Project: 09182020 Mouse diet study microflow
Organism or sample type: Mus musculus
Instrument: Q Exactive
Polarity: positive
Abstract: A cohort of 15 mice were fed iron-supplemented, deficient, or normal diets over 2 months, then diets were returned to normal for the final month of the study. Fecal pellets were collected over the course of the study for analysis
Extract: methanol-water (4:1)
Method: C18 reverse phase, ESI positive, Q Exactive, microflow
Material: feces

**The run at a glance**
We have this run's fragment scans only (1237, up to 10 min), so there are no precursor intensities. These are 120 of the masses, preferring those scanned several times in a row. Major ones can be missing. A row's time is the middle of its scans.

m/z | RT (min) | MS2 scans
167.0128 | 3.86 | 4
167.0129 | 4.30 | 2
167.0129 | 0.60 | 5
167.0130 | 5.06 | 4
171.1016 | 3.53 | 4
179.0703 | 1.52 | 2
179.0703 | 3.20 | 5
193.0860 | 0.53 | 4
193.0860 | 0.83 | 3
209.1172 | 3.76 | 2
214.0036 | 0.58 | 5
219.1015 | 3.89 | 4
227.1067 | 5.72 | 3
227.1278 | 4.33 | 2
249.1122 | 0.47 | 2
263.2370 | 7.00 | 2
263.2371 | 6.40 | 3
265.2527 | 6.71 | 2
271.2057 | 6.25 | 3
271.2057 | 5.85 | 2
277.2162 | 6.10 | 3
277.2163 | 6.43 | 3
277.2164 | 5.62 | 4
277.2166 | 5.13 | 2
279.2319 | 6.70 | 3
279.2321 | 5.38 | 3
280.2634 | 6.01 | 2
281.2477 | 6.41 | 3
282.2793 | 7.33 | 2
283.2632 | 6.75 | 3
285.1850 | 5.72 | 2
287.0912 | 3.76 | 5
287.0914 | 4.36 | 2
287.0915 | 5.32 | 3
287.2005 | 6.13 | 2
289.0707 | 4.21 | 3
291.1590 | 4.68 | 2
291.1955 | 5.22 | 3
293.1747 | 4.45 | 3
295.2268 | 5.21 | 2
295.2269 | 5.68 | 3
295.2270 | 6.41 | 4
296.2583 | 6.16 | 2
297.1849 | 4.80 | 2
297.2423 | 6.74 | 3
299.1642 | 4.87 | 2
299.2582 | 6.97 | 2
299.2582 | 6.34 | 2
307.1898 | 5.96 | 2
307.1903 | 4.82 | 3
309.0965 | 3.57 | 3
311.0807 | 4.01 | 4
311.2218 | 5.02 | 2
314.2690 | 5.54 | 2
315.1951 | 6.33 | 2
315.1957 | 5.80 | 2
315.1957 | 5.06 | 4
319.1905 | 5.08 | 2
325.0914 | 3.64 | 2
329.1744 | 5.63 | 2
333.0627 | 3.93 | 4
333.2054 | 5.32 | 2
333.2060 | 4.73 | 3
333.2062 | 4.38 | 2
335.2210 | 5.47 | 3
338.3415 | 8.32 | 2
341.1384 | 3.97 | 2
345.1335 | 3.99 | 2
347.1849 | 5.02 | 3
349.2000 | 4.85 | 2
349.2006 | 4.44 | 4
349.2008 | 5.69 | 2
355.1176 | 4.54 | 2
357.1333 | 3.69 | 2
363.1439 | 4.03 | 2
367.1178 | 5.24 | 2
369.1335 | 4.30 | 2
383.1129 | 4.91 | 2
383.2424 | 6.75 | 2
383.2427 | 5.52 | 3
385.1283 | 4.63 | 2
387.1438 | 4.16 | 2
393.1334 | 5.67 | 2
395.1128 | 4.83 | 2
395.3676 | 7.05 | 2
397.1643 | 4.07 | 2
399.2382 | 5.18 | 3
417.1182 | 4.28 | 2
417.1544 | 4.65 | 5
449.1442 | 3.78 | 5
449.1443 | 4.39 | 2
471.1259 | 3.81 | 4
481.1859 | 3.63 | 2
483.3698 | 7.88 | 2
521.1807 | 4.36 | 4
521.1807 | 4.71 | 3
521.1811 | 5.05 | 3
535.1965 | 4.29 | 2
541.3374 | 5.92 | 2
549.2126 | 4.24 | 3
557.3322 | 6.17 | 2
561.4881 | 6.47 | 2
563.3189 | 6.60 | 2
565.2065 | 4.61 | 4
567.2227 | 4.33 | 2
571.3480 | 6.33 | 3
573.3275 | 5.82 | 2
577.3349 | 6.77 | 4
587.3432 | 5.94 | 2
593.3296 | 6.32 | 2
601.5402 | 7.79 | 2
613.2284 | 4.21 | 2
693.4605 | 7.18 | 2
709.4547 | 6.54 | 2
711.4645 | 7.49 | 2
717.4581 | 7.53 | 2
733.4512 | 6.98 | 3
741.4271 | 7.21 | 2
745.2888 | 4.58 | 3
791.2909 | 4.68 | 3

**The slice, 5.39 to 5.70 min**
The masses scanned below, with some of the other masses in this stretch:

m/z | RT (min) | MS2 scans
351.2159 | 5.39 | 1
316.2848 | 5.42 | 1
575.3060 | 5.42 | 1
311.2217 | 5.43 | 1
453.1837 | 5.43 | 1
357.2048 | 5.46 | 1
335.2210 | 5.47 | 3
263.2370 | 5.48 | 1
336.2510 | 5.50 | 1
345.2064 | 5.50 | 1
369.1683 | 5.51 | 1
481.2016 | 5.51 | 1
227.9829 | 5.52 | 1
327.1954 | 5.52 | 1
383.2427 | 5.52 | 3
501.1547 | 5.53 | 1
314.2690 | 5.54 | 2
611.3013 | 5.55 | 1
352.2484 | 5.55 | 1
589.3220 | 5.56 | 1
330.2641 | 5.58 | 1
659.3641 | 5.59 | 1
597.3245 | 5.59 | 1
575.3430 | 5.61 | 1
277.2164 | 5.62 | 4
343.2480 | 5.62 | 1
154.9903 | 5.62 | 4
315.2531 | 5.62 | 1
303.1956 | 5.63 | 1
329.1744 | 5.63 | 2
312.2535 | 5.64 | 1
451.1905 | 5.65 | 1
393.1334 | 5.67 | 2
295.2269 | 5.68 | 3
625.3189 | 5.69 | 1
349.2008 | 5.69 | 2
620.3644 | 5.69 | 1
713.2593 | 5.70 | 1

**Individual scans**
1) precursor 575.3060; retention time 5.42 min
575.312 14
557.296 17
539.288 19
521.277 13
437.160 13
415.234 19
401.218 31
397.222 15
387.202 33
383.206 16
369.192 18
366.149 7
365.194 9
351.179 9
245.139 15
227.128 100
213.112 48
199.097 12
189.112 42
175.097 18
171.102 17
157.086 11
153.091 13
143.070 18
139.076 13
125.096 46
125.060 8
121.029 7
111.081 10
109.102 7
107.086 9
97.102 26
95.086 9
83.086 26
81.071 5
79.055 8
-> Ion formula probably C28H47O12+.
Fragment ions:
  m/z 79.055 C6H7+
  m/z 81.071 C6H9+
  m/z 83.086 C6H11+
  m/z 95.086 C7H11+
  m/z 97.102 C7H13+
  m/z 107.086 C8H11+
  m/z 109.102 C8H13+
  m/z 111.081 C7H11O+
  m/z 121.029 C7H5O2+
  m/z 125.060 C7H9O2+
  m/z 125.096 C8H13O+
  m/z 139.076 C8H11O2+
  m/z 143.070 C7H11O3+
  m/z 153.091 C9H13O2+
  m/z 157.086 C8H13O3+
  m/z 171.102 C9H15O3+
  m/z 175.097 C8H15O4+
  m/z 189.112 C9H17O4+
  m/z 199.097 C10H15O4+
  m/z 213.112 C11H17O4+
  m/z 227.128 C12H19O4+
  m/z 245.139 C12H21O5+
  m/z 369.192 C19H29O7+
  m/z 387.202 C19H31O8+
  m/z 397.222 C21H33O7+
  m/z 401.218 C20H33O8+
  m/z 415.234 C21H35O8+
  m/z 521.277 C28H41O9+ (3 H2O lost)
  m/z 557.296 C28H45O11+ (H2O lost)
  m/z 575.312 precursor

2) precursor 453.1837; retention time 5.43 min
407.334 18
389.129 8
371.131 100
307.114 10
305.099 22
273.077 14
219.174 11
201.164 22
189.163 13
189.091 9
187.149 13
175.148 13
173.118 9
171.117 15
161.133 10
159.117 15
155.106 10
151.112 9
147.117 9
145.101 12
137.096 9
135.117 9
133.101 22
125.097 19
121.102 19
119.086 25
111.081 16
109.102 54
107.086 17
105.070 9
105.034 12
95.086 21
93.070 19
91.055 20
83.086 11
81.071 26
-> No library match. No confident formula. Low-mass fragments fit 161.133 C12H17+, 159.117 C12H15+, 151.112 C10H15O+, 147.117 C11H15+, 145.101 C11H13+, 135.117 C10H15+, 133.101 C10H13+, 125.097 C8H13O+, 119.086 C9H11+, 111.081 C7H11O+, 109.102 C8H13+, 107.086 C8H11+, 105.070 C8H9+, 95.086 C7H11+, 93.070 C7H9+, 91.055 C7H7+.

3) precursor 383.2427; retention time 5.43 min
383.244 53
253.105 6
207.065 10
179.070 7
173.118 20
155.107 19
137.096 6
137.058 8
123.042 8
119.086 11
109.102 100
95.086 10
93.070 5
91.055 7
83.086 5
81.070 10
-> Ion formula probably C21H35O6+. This spectrum alone may not be enough to confirm it. Confidence 0.64.
Fragment ions:
  m/z 81.070 C6H9+
  m/z 83.086 C6H11+
  m/z 91.055 C7H7+
  m/z 93.070 C7H9+
  m/z 95.086 C7H11+
  m/z 109.102 C8H13+
  m/z 119.086 C9H11+
  m/z 137.096 C9H13O+
  m/z 155.107 C9H15O2+
  m/z 173.118 C9H17O3+
  m/z 179.070 C10H11O3+
  m/z 207.065 C11H11O4+
  m/z 383.244 precursor

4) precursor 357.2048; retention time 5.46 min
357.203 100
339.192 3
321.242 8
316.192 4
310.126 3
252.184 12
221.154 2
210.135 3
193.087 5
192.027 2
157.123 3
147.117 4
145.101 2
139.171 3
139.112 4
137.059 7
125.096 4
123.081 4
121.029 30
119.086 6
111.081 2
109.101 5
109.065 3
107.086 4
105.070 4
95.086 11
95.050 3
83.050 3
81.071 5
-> Ion C20H30NaO4+, likely [M+Na]+ of C20H30O4; structure open. This ion alone may not settle the call. Confidence 0.74.
Fragment ions:
  m/z 81.071 C6H9+
  m/z 83.050 C5H7O+
  m/z 95.050 C6H7O+
  m/z 95.086 C7H11+
  m/z 105.070 C8H9+
  m/z 107.086 C8H11+
  m/z 109.065 C7H9O+
  m/z 109.101 C8H13+
  m/z 111.081 C7H11O+
  m/z 119.086 C9H11+
  m/z 121.029 C7H5O2+
  m/z 123.081 C8H11O+
  m/z 125.096 C8H13O+
  m/z 137.059 C8H9O2+
  m/z 139.112 C9H15O+
  m/z 145.101 C11H13+
  m/z 147.117 C11H15+
  m/z 157.123 C9H17O2+
  m/z 193.087 C11H13O3+
  m/z 221.154 C14H21O2+
  m/z 357.203 precursor

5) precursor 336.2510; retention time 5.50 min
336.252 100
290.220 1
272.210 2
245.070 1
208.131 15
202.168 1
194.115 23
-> Ion formula probably C18H35NNaO3+. A better scan would help confirm this. Confidence 0.81.
Fragment ions:
  m/z 194.115 C9H17NNaO2+
  m/z 208.131 C10H19NNaO2+
  m/z 336.252 precursor

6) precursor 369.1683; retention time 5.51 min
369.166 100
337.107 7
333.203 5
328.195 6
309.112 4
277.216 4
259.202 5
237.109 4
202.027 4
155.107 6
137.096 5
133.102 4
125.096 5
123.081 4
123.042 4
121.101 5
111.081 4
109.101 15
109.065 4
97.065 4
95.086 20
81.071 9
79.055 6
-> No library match. No confident formula. Low-mass fragments fit 137.096 C9H13O+, 133.102 C10H13+, 125.096 C8H13O+, 123.081 C8H11O+, 111.081 C7H11O+, 109.101 C8H13+, 109.065 C7H9O+, 97.065 C6H9O+.

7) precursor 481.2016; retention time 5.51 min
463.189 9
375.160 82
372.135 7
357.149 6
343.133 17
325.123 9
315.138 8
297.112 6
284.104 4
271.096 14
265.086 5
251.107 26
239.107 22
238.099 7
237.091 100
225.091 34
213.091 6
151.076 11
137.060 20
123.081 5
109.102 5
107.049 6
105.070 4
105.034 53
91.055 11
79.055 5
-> Ion C31H29O5+, likely [M+H]+ of C31H28O5; structure open. Confidence 0.77.
Fragment ions:
  m/z 79.055 C6H7+
  m/z 91.055 C7H7+
  m/z 105.034 C7H5O+
  m/z 105.070 C8H9+
  m/z 107.049 C7H7O+
  m/z 109.102 C8H13+
  m/z 123.081 C8H11O+
  m/z 137.060 C8H9O2+
  m/z 151.076 C9H11O2+
  m/z 213.091 C14H13O2+
  m/z 225.091 C15H13O2+
  m/z 237.091 C16H13O2+
  m/z 239.107 C16H15O2+
  m/z 251.107 C17H15O2+
  m/z 265.086 C17H13O3+
  m/z 271.096 C16H15O4+
  m/z 297.112 C18H17O4+
  m/z 315.138 C22H19O2+
  m/z 325.123 C23H17O2+
  m/z 343.133 C23H19O3+
  m/z 357.149 C24H21O3+
  m/z 375.160 C24H23O4+

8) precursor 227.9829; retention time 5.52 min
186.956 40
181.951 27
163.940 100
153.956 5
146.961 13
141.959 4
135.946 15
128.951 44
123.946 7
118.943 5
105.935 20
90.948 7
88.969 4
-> Likely inorganic or metal-containing ion. Confidence 0.80.

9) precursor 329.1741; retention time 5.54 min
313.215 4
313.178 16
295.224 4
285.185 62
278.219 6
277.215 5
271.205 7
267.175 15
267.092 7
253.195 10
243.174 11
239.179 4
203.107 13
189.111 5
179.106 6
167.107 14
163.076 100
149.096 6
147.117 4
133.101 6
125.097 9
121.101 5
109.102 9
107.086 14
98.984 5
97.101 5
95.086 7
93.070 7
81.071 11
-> Ion formula probably C20H25O4+. A better scan would help confirm this. Confidence 0.89.
Structure candidates for C20H24O4 [M+H]+, most likely first:
  CC12CCC3c4cc(C=O)c(O)cc4CCC3C1CCC2OC=O 0.06
  Estra-1,3,5-(10)-trien-17-one-3-oxyacetic acid, CC12CCC3c4ccc(OCC(=O)O)cc4CCC3C1CCC2=O 0.06
  CC12CCC3c4ccc(OC(=O)CO)cc4CCC3C1CCC2=O (in silico) 0.03
  other 0.85
Fragment ions:
  m/z 81.071 C6H9+
  m/z 93.070 C7H9+
  m/z 95.086 C7H11+
  m/z 97.101 C7H13+
  m/z 107.086 C8H11+
  m/z 109.102 C8H13+
  m/z 125.097 C8H13O+
  m/z 133.101 C10H13+
  m/z 147.117 C11H15+
  m/z 149.096 C10H13O+
  m/z 163.076 C10H11O2+
  m/z 167.107 C10H15O2+
  m/z 179.106 C11H15O2+
  m/z 203.107 C13H15O2+
  m/z 243.174 C17H23O+ (C3H2O3 lost)
  m/z 267.175 C19H23O+ (CH2O3 lost)
  m/z 285.185 C19H25O2+ (CO2 lost)

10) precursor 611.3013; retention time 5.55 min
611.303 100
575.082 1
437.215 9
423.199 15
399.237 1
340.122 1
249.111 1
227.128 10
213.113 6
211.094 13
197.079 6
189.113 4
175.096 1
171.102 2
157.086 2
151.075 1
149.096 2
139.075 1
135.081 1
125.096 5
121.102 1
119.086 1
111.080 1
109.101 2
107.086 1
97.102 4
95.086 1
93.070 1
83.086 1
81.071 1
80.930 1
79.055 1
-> Ion formula probably C29H48NaO12+. Confidence 0.88.
Fragment ions:
  m/z 79.055 C6H7+
  m/z 81.071 C6H9+
  m/z 83.086 C6H11+
  m/z 93.070 C7H9+
  m/z 95.086 C7H11+
  m/z 97.102 C7H13+
  m/z 107.086 C8H11+
  m/z 109.101 C8H13+
  m/z 111.080 C7H11O+
  m/z 119.086 C9H11+
  m/z 125.096 C8H13O+
  m/z 135.081 C9H11O+
  m/z 139.075 C8H11O2+
  m/z 149.096 C10H13O+
  m/z 151.075 C9H11O2+
  m/z 157.086 C8H13O3+
  m/z 171.102 C9H15O3+
  m/z 175.096 C8H15O4+
  m/z 189.113 C9H17O4+
  m/z 197.079 C8H14NaO4+
  m/z 211.094 C9H16NaO4+
  m/z 213.113 C11H17O4+
  m/z 227.128 C12H19O4+
  m/z 249.111 C12H18NaO4+
  m/z 399.237 C19H36NaO7+
  m/z 437.215 C21H34NaO8+
  m/z 611.303 precursor

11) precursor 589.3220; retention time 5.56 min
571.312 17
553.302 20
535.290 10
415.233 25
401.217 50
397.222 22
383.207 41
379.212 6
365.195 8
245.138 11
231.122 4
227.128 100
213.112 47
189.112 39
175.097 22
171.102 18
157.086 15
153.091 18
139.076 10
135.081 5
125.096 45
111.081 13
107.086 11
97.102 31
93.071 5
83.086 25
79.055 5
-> Ion formula probably C29H49O12+.
Fragment ions:
  m/z 79.055 C6H7+
  m/z 83.086 C6H11+
  m/z 93.071 C7H9+
  m/z 97.102 C7H13+
  m/z 107.086 C8H11+
  m/z 111.081 C7H11O+
  m/z 125.096 C8H13O+
  m/z 135.081 C9H11O+
  m/z 139.076 C8H11O2+
  m/z 153.091 C9H13O2+
  m/z 157.086 C8H13O3+
  m/z 171.102 C9H15O3+
  m/z 175.097 C8H15O4+
  m/z 189.112 C9H17O4+
  m/z 213.112 C11H17O4+
  m/z 227.128 C12H19O4+
  m/z 231.122 C11H19O5+
  m/z 245.138 C12H21O5+
  m/z 379.212 C21H31O6+
  m/z 383.207 C20H31O7+
  m/z 397.222 C21H33O7+
  m/z 401.217 C20H33O8+
  m/z 415.233 C21H35O8+
  m/z 535.290 C29H43O9+ (3 H2O lost)
  m/z 553.302 C29H45O10+ (2 H2O lost)
  m/z 571.312 C29H47O11+ (H2O lost)

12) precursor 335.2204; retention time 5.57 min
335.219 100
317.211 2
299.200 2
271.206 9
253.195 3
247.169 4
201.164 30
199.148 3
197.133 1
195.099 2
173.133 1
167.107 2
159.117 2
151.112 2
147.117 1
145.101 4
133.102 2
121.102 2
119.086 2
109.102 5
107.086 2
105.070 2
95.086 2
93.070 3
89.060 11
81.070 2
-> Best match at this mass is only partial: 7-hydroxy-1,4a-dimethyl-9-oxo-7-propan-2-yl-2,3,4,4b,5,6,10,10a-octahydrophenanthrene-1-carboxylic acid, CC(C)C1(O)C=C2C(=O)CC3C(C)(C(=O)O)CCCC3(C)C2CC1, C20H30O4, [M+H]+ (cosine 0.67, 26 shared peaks). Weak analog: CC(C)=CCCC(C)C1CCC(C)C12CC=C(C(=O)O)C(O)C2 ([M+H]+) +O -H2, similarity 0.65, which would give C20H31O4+. No confident formula. Mass differences fit CH2O2 + H2O to 271.206. Low-mass fragments fit 159.117 C12H15+, 151.112 C10H15O+, 145.101 C11H13+, 133.102 C10H13+, 119.086 C9H11+, 109.102 C8H13+, 107.086 C8H11+, 105.070 C8H9+, 95.086 C7H11+, 93.070 C7H9+, 89.060 C4H9O2+, 81.070 C6H9+.

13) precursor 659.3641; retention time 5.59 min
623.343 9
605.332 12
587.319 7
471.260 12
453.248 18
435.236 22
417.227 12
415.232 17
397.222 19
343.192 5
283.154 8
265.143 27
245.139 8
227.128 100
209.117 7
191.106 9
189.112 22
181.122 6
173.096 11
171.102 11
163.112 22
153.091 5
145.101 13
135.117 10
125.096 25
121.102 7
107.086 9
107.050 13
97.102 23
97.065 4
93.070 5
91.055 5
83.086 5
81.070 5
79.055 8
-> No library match. No confident formula. Mass differences fit 3 H2O to 605.332. Low-mass fragments fit 173.096 C12H13O+, 171.102 C9H15O3+, 163.112 C11H15O+, 145.101 C11H13+, 135.117 C10H15+, 125.096 C8H13O+, 107.086 C8H11+, 107.050 C7H7O+, 97.102 C7H13+, 93.070 C7H9+.

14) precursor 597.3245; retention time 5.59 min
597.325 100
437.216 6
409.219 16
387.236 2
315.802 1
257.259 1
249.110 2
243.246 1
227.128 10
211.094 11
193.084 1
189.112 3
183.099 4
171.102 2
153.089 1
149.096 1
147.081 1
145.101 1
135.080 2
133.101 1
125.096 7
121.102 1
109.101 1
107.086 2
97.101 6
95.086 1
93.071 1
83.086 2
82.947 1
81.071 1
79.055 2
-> Ion formula probably C29H50NaO11+. Confidence 0.85.
Fragment ions:
  m/z 79.055 C6H7+
  m/z 81.071 C6H9+
  m/z 83.086 C6H11+
  m/z 93.071 C7H9+
  m/z 95.086 C7H11+
  m/z 97.101 C7H13+
  m/z 107.086 C8H11+
  m/z 109.101 C8H13+
  m/z 125.096 C8H13O+
  m/z 133.101 C10H13+
  m/z 135.080 C9H11O+
  m/z 145.101 C11H13+
  m/z 147.081 C10H11O+
  m/z 149.096 C10H13O+
  m/z 153.089 C7H14NaO2+
  m/z 171.102 C9H15O3+
  m/z 183.099 C8H16NaO3+
  m/z 189.112 C9H17O4+
  m/z 193.084 C9H14NaO3+
  m/z 211.094 C9H16NaO4+
  m/z 227.128 C12H19O4+
  m/z 249.110 C12H18NaO4+
  m/z 387.236 C18H36NaO7+
  m/z 437.216 C21H34NaO8+
  m/z 597.325 precursor

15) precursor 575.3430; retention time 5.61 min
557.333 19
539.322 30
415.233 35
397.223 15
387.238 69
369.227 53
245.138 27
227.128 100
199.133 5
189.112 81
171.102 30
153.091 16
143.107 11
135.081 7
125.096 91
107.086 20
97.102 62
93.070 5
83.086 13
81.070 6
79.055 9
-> Ion formula probably C29H51O11+.
Fragment ions:
  m/z 79.055 C6H7+
  m/z 81.070 C6H9+
  m/z 83.086 C6H11+
  m/z 93.070 C7H9+
  m/z 97.102 C7H13+
  m/z 107.086 C8H11+
  m/z 125.096 C8H13O+
  m/z 135.081 C9H11O+
  m/z 143.107 C8H15O2+
  m/z 153.091 C9H13O2+
  m/z 171.102 C9H15O3+
  m/z 189.112 C9H17O4+
  m/z 199.133 C11H19O3+
  m/z 227.128 C12H19O4+
  m/z 245.138 C12H21O5+
  m/z 369.227 C20H33O6+
  m/z 387.238 C20H35O7+
  m/z 397.223 C21H33O7+
  m/z 415.233 C21H35O8+
  m/z 539.322 C29H47O9+ (2 H2O lost)
  m/z 557.333 C29H49O10+ (H2O lost)

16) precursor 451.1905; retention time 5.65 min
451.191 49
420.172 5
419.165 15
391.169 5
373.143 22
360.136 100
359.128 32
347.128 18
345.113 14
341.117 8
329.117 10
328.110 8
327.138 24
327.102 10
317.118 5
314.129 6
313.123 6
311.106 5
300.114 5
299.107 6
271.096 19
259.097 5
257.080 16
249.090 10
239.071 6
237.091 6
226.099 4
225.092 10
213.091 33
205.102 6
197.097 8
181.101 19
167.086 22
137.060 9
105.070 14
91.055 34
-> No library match. Ranked ion formulas (unconfirmed): C30H27O4+ 0.78; C22H31N2O6S+ 0.16. If C30H27O4+: peaks explained: 419.165 C29H23O3+, 391.169 C28H23O2+, 359.128 C23H19O4+, 347.128 C22H19O4+, 345.113 C22H17O4+, 341.117 C23H17O3+, 329.117 C22H17O3+, 327.138 C23H19O2+, 327.102 C22H15O3+, 317.118 C21H17O3+, 313.123 C22H17O2+, 299.107 C21H15O2+, 271.096 C16H15O4+, 259.097 C15H15O4+, 257.080 C15H13O4+, 239.071 C15H11O3+, 237.091 C16H13O2+, 225.092 C15H13O2+, 213.091 C14H13O2+, 205.102 C16H13+, 197.097 C14H13O+, 181.101 C14H13+, 167.086 C13H11+, 137.060 C8H9O2+, 105.070 C8H9+, 91.055 C7H7+. Mass differences fit CH4O to 419.165, C6H6 to 373.143.

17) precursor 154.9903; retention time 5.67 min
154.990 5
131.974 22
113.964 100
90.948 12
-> Probably not a sample metabolite as such: iron adduct ion, FeC4H7N2O+. Confidence 0.92.

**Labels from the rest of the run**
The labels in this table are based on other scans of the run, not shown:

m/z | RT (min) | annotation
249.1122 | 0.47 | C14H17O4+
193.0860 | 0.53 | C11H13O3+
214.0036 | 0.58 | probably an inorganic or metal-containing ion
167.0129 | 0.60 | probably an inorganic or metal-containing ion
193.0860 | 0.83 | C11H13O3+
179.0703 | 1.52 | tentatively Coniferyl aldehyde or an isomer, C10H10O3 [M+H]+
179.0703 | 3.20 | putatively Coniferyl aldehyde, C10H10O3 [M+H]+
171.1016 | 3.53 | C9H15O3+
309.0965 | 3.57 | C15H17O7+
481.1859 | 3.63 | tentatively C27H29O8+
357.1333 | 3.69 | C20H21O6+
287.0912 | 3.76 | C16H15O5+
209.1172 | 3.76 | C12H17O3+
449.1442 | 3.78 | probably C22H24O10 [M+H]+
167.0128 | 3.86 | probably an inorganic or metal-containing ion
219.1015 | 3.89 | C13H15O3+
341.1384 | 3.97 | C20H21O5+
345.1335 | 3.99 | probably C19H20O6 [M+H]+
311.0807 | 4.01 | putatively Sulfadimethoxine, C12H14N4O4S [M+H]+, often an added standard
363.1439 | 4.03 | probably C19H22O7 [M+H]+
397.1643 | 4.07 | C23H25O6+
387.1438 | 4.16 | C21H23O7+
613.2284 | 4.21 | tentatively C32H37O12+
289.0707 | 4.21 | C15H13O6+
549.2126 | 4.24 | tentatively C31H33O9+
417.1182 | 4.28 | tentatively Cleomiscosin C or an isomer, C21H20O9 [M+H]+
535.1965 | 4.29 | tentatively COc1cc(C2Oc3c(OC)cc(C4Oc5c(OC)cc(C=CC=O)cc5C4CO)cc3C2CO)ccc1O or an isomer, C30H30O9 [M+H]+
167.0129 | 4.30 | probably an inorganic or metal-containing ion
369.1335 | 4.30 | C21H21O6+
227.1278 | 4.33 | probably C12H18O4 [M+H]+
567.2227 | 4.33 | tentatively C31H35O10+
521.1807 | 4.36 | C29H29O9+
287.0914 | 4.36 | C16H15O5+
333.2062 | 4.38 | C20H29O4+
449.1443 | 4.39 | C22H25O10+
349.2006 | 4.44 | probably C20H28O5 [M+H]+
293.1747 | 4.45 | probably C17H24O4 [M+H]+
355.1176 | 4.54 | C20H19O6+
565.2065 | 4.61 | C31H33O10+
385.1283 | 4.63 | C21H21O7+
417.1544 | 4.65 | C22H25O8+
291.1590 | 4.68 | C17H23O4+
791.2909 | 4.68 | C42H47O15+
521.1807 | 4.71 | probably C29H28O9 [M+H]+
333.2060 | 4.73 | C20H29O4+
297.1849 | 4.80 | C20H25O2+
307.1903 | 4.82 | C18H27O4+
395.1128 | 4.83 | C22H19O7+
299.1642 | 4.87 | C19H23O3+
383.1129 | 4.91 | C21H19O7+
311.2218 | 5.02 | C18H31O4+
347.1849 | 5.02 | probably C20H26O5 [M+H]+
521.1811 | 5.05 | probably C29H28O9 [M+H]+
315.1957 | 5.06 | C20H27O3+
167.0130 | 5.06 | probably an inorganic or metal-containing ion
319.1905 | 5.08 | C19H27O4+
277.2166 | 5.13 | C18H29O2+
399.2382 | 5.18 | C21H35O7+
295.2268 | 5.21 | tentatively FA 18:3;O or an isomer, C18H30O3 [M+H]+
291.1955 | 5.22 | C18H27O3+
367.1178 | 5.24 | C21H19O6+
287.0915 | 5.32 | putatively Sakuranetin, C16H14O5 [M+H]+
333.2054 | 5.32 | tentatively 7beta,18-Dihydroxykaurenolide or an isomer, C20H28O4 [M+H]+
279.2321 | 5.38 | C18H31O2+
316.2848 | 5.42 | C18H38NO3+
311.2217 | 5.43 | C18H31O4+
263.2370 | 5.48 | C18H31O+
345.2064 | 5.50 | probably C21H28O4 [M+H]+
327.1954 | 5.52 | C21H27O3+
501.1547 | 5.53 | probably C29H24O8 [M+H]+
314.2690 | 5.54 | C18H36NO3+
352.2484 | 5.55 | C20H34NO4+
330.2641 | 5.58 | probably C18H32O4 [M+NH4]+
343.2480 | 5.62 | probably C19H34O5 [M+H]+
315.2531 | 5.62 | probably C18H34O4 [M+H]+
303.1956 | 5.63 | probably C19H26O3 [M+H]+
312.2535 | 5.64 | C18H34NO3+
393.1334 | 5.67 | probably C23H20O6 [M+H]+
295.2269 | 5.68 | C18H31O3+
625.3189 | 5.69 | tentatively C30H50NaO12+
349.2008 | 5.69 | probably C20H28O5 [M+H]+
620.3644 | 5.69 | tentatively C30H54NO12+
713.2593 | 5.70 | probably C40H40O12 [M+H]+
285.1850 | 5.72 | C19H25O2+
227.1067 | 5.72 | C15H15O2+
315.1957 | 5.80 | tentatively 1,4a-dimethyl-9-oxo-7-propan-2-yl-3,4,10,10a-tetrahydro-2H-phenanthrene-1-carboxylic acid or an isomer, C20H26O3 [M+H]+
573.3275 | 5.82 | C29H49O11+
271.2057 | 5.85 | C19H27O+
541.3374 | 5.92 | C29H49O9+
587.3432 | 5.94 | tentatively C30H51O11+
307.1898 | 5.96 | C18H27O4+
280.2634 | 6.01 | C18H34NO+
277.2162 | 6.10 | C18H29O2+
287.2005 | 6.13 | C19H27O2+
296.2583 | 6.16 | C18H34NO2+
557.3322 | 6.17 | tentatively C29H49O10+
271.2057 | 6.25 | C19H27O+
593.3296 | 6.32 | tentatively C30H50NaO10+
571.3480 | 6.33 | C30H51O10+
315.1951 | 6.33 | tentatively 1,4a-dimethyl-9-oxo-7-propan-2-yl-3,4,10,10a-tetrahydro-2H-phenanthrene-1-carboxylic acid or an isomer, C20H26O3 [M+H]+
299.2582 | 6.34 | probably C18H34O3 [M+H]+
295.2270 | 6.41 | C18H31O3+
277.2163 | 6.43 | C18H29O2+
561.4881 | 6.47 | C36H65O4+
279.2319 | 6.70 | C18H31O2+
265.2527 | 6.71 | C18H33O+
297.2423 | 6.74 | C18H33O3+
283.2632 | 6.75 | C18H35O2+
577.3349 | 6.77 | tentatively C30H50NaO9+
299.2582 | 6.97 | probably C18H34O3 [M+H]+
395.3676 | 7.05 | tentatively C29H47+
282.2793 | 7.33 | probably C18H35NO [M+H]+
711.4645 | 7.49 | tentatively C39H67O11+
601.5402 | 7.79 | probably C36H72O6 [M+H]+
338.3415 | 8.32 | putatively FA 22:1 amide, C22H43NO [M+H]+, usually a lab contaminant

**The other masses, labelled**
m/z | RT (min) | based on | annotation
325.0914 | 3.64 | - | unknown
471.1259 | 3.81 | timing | probably [M+Na]+ of the molecule that gives 449.1442 (C22H24O10)
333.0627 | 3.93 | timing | probably [M+Na]+ of the molecule that gives 311.0807 (putatively Sulfadimethoxine), often an added standard
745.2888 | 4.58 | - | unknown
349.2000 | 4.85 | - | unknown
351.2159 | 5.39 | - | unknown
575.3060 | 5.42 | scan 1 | tentatively C28H47O12+
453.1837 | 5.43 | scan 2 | unknown
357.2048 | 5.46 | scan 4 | probably C20H30O4 [M+Na]+
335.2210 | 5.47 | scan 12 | unknown
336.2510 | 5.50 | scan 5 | tentatively C18H35NNaO3+
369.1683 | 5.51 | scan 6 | unknown
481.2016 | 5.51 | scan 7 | probably C31H28O5 [M+H]+
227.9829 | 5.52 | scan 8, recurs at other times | probably an inorganic or metal-containing ion (perhaps background, or a peak's tail)
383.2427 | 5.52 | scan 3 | tentatively C21H35O6+
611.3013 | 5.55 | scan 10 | tentatively C29H48NaO12+
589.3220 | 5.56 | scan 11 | tentatively C29H49O12+
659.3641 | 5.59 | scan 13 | unknown
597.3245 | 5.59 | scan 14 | tentatively C29H50NaO11+
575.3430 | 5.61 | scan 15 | tentatively C29H51O11+
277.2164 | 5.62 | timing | probably [M+H-2H2O]+ of the molecule that gives 330.2641 (C18H32O4)
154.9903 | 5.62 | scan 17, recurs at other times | probably an iron adduct ion (perhaps background, or a peak's tail)
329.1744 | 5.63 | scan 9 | tentatively C20H25O4+
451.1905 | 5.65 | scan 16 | unknown
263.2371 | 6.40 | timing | probably [M+H-2H2O]+ of the molecule that gives 299.2582 (C18H34O3)
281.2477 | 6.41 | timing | probably [M+H-H2O]+ of the molecule that gives 299.2582 (C18H34O3)
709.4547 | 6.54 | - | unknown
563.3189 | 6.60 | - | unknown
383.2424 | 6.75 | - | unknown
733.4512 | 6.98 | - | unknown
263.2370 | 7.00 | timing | probably [M+H-2H2O]+ of the molecule that gives 299.2582 (C18H34O3)
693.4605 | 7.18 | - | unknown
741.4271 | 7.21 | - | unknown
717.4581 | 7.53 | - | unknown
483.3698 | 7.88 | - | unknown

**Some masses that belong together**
- At 3.78 min, 2 masses probably come from one molecule, C22H24O10: 449.1442 [M+H]+ and 471.1259 [M+Na]+.
- At 4.01 min, 2 masses probably come from one molecule, putatively Sulfadimethoxine (C12H14N4O4S), often an added standard: 311.0807 [M+H]+ and 333.0627 [M+Na]+.
- At 5.58 min, 2 masses probably come from one molecule, C18H32O4: 330.2641 [M+NH4]+ and 277.2164 [M+H-2H2O]+.
- At 6.34 min, 3 masses probably come from one molecule, C18H34O3: 299.2582 [M+H]+, 281.2477 [M+H-H2O]+ and 263.2371 [M+H-2H2O]+.
- At 6.97 min, 2 masses probably come from one molecule, C18H34O3: 299.2582 [M+H]+ and 263.2370 [M+H-2H2O]+.